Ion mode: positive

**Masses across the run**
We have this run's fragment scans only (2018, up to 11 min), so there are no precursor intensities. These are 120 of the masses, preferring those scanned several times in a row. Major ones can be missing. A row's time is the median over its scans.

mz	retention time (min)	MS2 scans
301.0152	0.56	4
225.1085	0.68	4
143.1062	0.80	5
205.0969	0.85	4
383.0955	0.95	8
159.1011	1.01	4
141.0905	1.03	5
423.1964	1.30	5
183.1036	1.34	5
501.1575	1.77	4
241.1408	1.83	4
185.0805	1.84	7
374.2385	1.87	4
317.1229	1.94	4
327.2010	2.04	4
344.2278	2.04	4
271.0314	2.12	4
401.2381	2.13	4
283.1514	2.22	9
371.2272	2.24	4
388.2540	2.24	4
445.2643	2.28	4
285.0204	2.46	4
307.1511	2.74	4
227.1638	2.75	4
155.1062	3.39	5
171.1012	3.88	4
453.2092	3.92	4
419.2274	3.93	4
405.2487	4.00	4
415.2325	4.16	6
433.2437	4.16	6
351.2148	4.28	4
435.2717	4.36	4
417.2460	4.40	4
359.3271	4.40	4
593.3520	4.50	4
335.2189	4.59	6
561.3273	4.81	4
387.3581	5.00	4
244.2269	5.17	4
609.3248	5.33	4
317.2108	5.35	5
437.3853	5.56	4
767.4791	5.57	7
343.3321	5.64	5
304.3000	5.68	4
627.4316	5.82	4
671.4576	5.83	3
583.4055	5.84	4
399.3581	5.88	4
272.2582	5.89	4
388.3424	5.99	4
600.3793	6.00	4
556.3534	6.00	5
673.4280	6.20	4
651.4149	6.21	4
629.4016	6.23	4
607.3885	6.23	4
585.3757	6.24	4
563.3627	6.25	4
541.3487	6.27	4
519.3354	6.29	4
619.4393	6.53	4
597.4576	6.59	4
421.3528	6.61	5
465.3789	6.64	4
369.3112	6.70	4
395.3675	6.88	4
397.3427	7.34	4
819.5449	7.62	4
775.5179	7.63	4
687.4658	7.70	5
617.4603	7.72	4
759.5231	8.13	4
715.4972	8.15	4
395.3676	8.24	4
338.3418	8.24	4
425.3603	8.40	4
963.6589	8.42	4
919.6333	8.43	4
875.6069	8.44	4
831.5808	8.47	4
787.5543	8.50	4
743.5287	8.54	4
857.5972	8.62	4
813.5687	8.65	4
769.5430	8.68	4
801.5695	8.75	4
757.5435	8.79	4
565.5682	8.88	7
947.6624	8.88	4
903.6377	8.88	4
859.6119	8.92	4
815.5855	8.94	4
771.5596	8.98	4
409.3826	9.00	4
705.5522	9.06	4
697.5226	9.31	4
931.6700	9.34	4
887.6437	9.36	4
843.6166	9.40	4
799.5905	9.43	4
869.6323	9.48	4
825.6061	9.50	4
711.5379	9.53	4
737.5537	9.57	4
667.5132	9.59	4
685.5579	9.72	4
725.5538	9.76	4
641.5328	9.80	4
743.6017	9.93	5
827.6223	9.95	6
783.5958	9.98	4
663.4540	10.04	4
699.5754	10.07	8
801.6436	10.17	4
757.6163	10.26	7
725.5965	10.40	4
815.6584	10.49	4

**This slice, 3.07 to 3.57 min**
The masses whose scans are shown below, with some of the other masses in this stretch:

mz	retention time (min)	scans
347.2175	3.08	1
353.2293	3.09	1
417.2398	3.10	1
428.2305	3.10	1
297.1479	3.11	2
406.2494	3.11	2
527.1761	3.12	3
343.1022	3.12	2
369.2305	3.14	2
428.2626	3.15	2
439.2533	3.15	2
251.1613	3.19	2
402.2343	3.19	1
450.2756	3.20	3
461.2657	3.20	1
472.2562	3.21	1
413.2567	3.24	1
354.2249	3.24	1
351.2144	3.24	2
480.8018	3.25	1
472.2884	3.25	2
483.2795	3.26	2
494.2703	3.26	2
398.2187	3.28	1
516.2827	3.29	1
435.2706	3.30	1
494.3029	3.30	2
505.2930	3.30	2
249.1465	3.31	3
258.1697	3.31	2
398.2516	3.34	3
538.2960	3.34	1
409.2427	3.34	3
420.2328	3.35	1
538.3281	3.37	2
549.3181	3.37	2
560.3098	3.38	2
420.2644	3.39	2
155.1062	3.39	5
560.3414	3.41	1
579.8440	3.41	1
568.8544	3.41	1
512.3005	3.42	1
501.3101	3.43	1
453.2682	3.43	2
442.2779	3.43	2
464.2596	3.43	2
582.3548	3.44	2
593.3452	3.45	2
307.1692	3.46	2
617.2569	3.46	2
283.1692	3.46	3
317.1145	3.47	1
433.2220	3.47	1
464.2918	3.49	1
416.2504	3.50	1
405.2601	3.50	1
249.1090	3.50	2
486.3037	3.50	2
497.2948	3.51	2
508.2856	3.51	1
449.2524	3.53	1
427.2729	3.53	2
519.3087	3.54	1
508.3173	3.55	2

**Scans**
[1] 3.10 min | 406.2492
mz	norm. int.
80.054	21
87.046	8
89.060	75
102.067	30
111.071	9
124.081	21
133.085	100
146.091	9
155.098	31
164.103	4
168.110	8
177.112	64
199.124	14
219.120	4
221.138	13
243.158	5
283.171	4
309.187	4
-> Fragments with one fitting formula: 146.091 C5H12N3O2+, 133.085 C6H13O3+, 89.060 C4H9O2+.

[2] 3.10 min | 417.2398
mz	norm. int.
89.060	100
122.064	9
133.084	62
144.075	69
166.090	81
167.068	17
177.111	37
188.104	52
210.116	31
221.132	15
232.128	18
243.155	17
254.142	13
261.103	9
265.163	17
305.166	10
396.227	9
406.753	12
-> Fragments with one fitting formula: 89.060 C4H9O2+.

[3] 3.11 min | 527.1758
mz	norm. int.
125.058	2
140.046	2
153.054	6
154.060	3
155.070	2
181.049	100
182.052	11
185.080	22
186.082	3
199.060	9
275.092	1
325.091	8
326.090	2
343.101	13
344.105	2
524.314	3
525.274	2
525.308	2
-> [M+H]+ of C24H30O13; a weak lead is COc1cc(C(=O)OCC2OC(Oc3cc(OC)c(OC)c(OC)c3)C(O)C(O)C2O)cc(OC)c1O or something close to it. Likely class: Tannins.
Ranked candidates for C24H30O13 [M+H]+:
COc1cc(C(=O)OCC2OC(Oc3cc(OC)c(OC)c(OC)c3)C(O)C(O)C2O)cc(OC)c1O: 12%
COc1cc(OC)c(OC2OC(COC(=O)c3cc(OC)c(O)c(OC)c3)C(O)C(O)C2O)c(OC)c1 (in silico): 4%
something else: 84%
Assigned peaks:
153.054 C8H9O3+
181.049 C9H9O4+
185.080 C9H13O4+
199.060 C9H11O5+
325.091 C15H17O8+
343.101 C15H19O9+

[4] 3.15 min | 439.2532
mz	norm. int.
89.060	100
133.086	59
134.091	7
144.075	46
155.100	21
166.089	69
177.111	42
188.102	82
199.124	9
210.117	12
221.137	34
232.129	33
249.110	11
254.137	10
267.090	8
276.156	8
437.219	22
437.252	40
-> Fragments with one fitting formula: 133.086 C6H13O3+, 89.060 C4H9O2+.

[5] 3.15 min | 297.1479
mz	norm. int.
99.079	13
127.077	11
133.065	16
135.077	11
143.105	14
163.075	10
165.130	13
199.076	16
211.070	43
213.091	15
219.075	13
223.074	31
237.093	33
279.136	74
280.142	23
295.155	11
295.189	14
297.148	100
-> Best ion formula, uncertain: C19H21O3+.

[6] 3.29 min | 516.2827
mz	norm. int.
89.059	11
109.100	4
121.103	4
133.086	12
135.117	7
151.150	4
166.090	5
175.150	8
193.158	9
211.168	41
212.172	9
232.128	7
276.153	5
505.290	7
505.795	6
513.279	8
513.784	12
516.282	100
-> Best ion formula, uncertain: C22H46NO10S+. This scan alone may not settle the call.
Ranked candidates for C22H42O10S [M+NH4]+:
CCCCCCCCCCCCOCCOCCOCCOC(=O)CC(C(=O)O)S(=O)(=O)O: 24%
something else: 76%
Assigned peaks:
89.059 C4H9O2+
109.100 C8H13+
133.086 C6H13O3+
135.117 C10H15+
193.158 C13H21O+
211.168 C13H23O2+
232.128 C15H20S+•
276.153 C17H24OS+•
516.282 precursor

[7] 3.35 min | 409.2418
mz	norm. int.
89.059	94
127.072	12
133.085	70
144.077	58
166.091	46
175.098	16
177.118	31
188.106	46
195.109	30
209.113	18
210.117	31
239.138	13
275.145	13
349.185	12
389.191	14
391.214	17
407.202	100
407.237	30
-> Best ion formula, uncertain: C19H37O9+. This scan alone may not settle the call.

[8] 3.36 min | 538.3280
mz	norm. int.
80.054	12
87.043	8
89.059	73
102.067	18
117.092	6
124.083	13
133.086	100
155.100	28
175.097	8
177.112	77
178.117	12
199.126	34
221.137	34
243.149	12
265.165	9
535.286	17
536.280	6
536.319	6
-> Fragments with one fitting formula: 133.086 C6H13O3+, 89.059 C4H9O2+, 87.043 C4H7O2+.

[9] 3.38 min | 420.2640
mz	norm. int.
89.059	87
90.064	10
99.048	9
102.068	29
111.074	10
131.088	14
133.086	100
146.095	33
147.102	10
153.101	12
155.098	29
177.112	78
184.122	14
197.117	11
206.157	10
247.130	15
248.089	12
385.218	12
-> Fragments with one fitting formula: 147.102 C7H15O3+, 89.059 C4H9O2+.

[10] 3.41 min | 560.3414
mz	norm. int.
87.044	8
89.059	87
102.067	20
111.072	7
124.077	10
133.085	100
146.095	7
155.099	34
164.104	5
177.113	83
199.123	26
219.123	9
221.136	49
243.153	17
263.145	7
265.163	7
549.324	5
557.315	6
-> Best ion formula, uncertain: C28H50NO10+. This scan alone may not settle the call.

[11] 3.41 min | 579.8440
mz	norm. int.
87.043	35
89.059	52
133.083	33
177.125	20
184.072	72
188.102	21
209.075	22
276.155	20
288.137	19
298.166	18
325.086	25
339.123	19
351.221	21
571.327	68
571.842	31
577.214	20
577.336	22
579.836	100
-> Fragments with one fitting formula: 89.059 C4H9O2+.

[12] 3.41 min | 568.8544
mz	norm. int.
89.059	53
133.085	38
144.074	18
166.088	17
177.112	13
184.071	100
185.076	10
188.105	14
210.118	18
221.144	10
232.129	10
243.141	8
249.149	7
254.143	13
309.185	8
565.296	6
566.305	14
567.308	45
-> Fragments with one fitting formula: 133.085 C6H13O3+, 89.059 C4H9O2+.

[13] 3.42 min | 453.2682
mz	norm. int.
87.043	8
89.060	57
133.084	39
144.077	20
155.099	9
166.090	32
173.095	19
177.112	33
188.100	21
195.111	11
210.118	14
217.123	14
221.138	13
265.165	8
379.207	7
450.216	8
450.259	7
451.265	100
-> Best ion formula, uncertain: C21H41O10+. This scan alone may not settle the call.

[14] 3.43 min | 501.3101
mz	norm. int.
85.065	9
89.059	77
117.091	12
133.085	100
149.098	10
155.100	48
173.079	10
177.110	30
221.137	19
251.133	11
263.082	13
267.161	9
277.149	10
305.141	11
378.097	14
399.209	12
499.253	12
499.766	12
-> Fragments with one fitting formula: 117.091 C6H13O2+, 89.059 C4H9O2+.

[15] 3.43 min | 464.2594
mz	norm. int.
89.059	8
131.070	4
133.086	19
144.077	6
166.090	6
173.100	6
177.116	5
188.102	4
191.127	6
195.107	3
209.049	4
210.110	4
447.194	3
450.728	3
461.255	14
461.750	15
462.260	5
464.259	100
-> Best ion formula, uncertain: C23H39NNaO7+. This ion alone may not settle the call.

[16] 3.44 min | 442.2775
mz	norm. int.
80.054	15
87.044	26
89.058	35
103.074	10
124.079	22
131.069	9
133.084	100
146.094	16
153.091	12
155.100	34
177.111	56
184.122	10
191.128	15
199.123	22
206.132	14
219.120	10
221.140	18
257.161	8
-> Best ion formula, uncertain: C23H40NO7+. This scan alone may not settle the call.

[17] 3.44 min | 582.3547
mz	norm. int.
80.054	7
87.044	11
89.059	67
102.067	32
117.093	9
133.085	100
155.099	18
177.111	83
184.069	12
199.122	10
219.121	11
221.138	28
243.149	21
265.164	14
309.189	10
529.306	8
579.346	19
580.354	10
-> Fragments with one fitting formula: 89.059 C4H9O2+, 87.044 C4H7O2+.

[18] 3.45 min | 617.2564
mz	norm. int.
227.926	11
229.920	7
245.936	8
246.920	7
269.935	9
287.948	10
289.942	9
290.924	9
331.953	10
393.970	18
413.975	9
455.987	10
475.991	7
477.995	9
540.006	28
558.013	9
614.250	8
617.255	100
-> Best ion formula, uncertain: C30H42NaO12+. This scan alone may not settle the call.

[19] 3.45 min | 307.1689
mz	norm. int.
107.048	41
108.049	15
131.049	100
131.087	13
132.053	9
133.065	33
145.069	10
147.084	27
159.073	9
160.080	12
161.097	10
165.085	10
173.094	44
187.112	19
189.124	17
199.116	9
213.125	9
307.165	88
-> Unknown.

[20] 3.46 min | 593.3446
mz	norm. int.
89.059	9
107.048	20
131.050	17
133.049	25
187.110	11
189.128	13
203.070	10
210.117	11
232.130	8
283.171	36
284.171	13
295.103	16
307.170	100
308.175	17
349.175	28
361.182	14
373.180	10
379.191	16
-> Fragments with one fitting formula: 89.059 C4H9O2+.

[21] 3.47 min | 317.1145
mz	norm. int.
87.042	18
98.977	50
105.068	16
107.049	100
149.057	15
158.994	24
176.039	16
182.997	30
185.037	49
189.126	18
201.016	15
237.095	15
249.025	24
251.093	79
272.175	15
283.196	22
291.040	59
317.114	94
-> Composition C19H18NaO3+; not identified further. This ion alone may not settle the call. Much of the strong signal is not assigned to this ion.

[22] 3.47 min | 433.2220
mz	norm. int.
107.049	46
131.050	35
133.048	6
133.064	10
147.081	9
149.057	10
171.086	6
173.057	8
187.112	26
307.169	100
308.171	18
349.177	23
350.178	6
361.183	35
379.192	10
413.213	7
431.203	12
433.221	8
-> Ion C24H33O7+, likely [M+H]+ of C24H32O7; structure open. This scan alone may not settle the call.
Assigned peaks:
107.049 C7H7O+
131.050 C9H7O+
133.048 C5H9O4+
133.064 C9H9O+
147.081 C10H11O+
307.169 C21H23O2+
433.221 precursor

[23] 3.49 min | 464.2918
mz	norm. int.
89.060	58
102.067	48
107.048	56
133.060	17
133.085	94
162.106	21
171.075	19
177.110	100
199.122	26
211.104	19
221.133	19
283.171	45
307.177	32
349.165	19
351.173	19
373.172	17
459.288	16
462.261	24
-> Fragments with one fitting formula: 171.075 C7H11N2O3+, 89.060 C4H9O2+.

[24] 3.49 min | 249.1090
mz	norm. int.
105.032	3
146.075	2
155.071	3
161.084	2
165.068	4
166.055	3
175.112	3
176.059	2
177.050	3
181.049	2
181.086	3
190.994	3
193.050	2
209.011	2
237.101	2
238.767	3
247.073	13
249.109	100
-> Best ion formula, uncertain: C12H18NaO4+. This scan alone may not settle the call.

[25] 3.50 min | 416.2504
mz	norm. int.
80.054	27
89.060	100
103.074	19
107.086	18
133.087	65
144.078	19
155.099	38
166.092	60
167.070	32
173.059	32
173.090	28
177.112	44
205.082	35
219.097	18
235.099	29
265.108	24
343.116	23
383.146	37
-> Fragments with one fitting formula: 167.070 C9H11O3+, 107.086 C8H11+, 89.060 C4H9O2+.

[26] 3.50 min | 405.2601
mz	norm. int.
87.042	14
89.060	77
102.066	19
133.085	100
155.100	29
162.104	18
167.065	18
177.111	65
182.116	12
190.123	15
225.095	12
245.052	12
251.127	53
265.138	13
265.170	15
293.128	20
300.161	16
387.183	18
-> Best ion formula, uncertain: C22H38NaO5+. This scan alone may not settle the call.

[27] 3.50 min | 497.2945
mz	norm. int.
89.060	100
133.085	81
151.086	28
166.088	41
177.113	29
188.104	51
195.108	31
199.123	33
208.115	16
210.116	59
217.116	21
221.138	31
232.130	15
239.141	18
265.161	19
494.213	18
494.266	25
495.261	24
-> Best ion formula, uncertain: C23H45O11+. This scan alone may not settle the call.

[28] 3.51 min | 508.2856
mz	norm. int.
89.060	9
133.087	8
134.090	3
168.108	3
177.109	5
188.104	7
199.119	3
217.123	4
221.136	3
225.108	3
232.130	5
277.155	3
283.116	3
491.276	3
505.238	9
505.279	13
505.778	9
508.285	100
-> Best ion formula, uncertain: C25H43NNaO8+. This ion alone may not settle the call.

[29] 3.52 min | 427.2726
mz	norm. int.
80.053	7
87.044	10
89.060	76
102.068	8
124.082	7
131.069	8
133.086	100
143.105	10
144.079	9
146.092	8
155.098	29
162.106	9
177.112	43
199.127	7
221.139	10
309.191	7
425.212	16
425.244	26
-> Best ion formula, uncertain: C20H43O7S+. This scan alone may not settle the call.
Ranked candidates for C20H42O7S [M+H]+:
2-[2-(2-tetradecoxyethoxy)ethoxy]ethyl hydrogen sulfate, CCCCCCCCCCCCCCOCCOCCOCCOS(=O)(=O)O: 22%
OCCOCCOCCOCCOCCOCCOCCCCCCCCS: 3%
something else: 75%
Assigned peaks:
87.044 C4H7O2+
89.060 C4H9O2+
133.086 C6H13O3+
177.112 C8H17O4+
309.191 C14H29O7+

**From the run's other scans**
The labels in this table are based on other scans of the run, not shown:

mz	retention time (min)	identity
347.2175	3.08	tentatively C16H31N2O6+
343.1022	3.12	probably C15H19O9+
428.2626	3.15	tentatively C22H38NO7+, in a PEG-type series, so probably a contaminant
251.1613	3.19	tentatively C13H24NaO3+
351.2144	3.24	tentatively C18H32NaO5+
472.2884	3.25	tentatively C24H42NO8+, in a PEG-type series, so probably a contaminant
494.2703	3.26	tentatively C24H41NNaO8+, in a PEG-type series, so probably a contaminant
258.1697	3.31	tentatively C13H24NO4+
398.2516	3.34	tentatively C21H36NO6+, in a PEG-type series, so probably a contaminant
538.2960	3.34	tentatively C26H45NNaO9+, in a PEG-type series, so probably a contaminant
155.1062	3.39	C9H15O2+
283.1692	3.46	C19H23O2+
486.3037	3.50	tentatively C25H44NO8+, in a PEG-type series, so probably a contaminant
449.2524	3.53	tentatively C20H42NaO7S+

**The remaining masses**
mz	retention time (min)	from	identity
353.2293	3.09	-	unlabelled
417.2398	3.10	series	likely a PEG-type polymer or detergent, in a series 44.026 Da apart in neutral mass
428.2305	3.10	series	likely a PEG-type polymer or detergent, in a series 44.026 Da apart in neutral mass
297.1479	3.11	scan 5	tentatively C19H21O3+
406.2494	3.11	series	likely a PEG-type polymer or detergent, in a series 44.026 Da apart in neutral mass
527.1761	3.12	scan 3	tentatively COc1cc(C(=O)OCC2OC(Oc3cc(OC)c(OC)c(OC)c3)C(O)C(O)C2O)cc(OC)c1O or an isomer, C24H30O13 [M+H]+
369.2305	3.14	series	likely a PEG-type polymer or detergent, in a series 44.026 Da apart in neutral mass
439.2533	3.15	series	likely a PEG-type polymer or detergent, in a series 44.026 Da apart in neutral mass
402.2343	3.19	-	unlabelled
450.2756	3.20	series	likely a PEG-type polymer or detergent, in a series 44.026 Da apart in neutral mass
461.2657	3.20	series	likely a PEG-type polymer or detergent, in a series 44.026 Da apart in neutral mass
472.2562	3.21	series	likely a PEG-type polymer or detergent, in a series 44.026 Da apart in neutral mass
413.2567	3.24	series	likely a PEG-type polymer or detergent, in a series 44.026 Da apart in neutral mass
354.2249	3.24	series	likely a PEG-type polymer or detergent, in a series 44.026 Da apart in neutral mass
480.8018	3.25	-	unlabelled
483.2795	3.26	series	likely a PEG-type polymer or detergent, in a series 44.026 Da apart in neutral mass
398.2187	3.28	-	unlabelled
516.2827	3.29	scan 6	tentatively C22H46NO10S+, in a PEG-type series, so probably a contaminant
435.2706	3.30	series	likely a PEG-type polymer or detergent, in a series 44.026 Da apart in neutral mass
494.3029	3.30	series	likely a PEG-type polymer or detergent, in a series 44.026 Da apart in neutral mass
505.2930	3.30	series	likely a PEG-type polymer or detergent, in a series 44.026 Da apart in neutral mass
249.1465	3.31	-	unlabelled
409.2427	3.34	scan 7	tentatively C19H37O9+
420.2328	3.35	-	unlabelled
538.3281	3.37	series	likely a PEG-type polymer or detergent, in a series 44.026 Da apart in neutral mass
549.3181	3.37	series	likely a PEG-type polymer or detergent, in a series 44.026 Da apart in neutral mass
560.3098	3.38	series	likely a PEG-type polymer or detergent, in a series 44.026 Da apart in neutral mass
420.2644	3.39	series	likely a PEG-type polymer or detergent, in a series 44.026 Da apart in neutral mass
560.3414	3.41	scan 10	tentatively C28H50NO10+, in a PEG-type series, so probably a contaminant
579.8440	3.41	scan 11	unlabelled
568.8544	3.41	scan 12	unlabelled
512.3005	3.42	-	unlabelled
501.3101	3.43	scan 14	unlabelled
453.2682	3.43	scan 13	tentatively C21H41O10+
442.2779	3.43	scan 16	tentatively C23H40NO7+, in a PEG-type series, so probably a contaminant
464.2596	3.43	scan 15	tentatively C23H39NNaO7+
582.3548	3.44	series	likely a PEG-type polymer or detergent, in a series 44.026 Da apart in neutral mass
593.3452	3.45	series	likely a PEG-type polymer or detergent, in a series 44.026 Da apart in neutral mass
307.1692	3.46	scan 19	unlabelled
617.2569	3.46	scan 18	tentatively C30H42NaO12+
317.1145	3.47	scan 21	probably C19H18NaO3+ (the spectrum may be mixed)
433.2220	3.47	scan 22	probably C24H32O7 [M+H]+
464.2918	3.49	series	likely a PEG-type polymer or detergent, in a series 44.026 Da apart in neutral mass
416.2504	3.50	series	likely a PEG-type polymer or detergent, in a series 44.026 Da apart in neutral mass
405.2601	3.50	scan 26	tentatively C22H38NaO5+, in a PEG-type series, so probably a contaminant
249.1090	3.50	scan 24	tentatively C12H18NaO4+
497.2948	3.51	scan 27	tentatively C23H45O11+
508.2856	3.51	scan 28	tentatively C25H43NNaO8+
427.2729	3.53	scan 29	tentatively C20H43O7S+, in a PEG-type series, so probably a contaminant
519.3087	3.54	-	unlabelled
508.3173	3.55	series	likely a PEG-type polymer or detergent, in a series 44.026 Da apart in neutral mass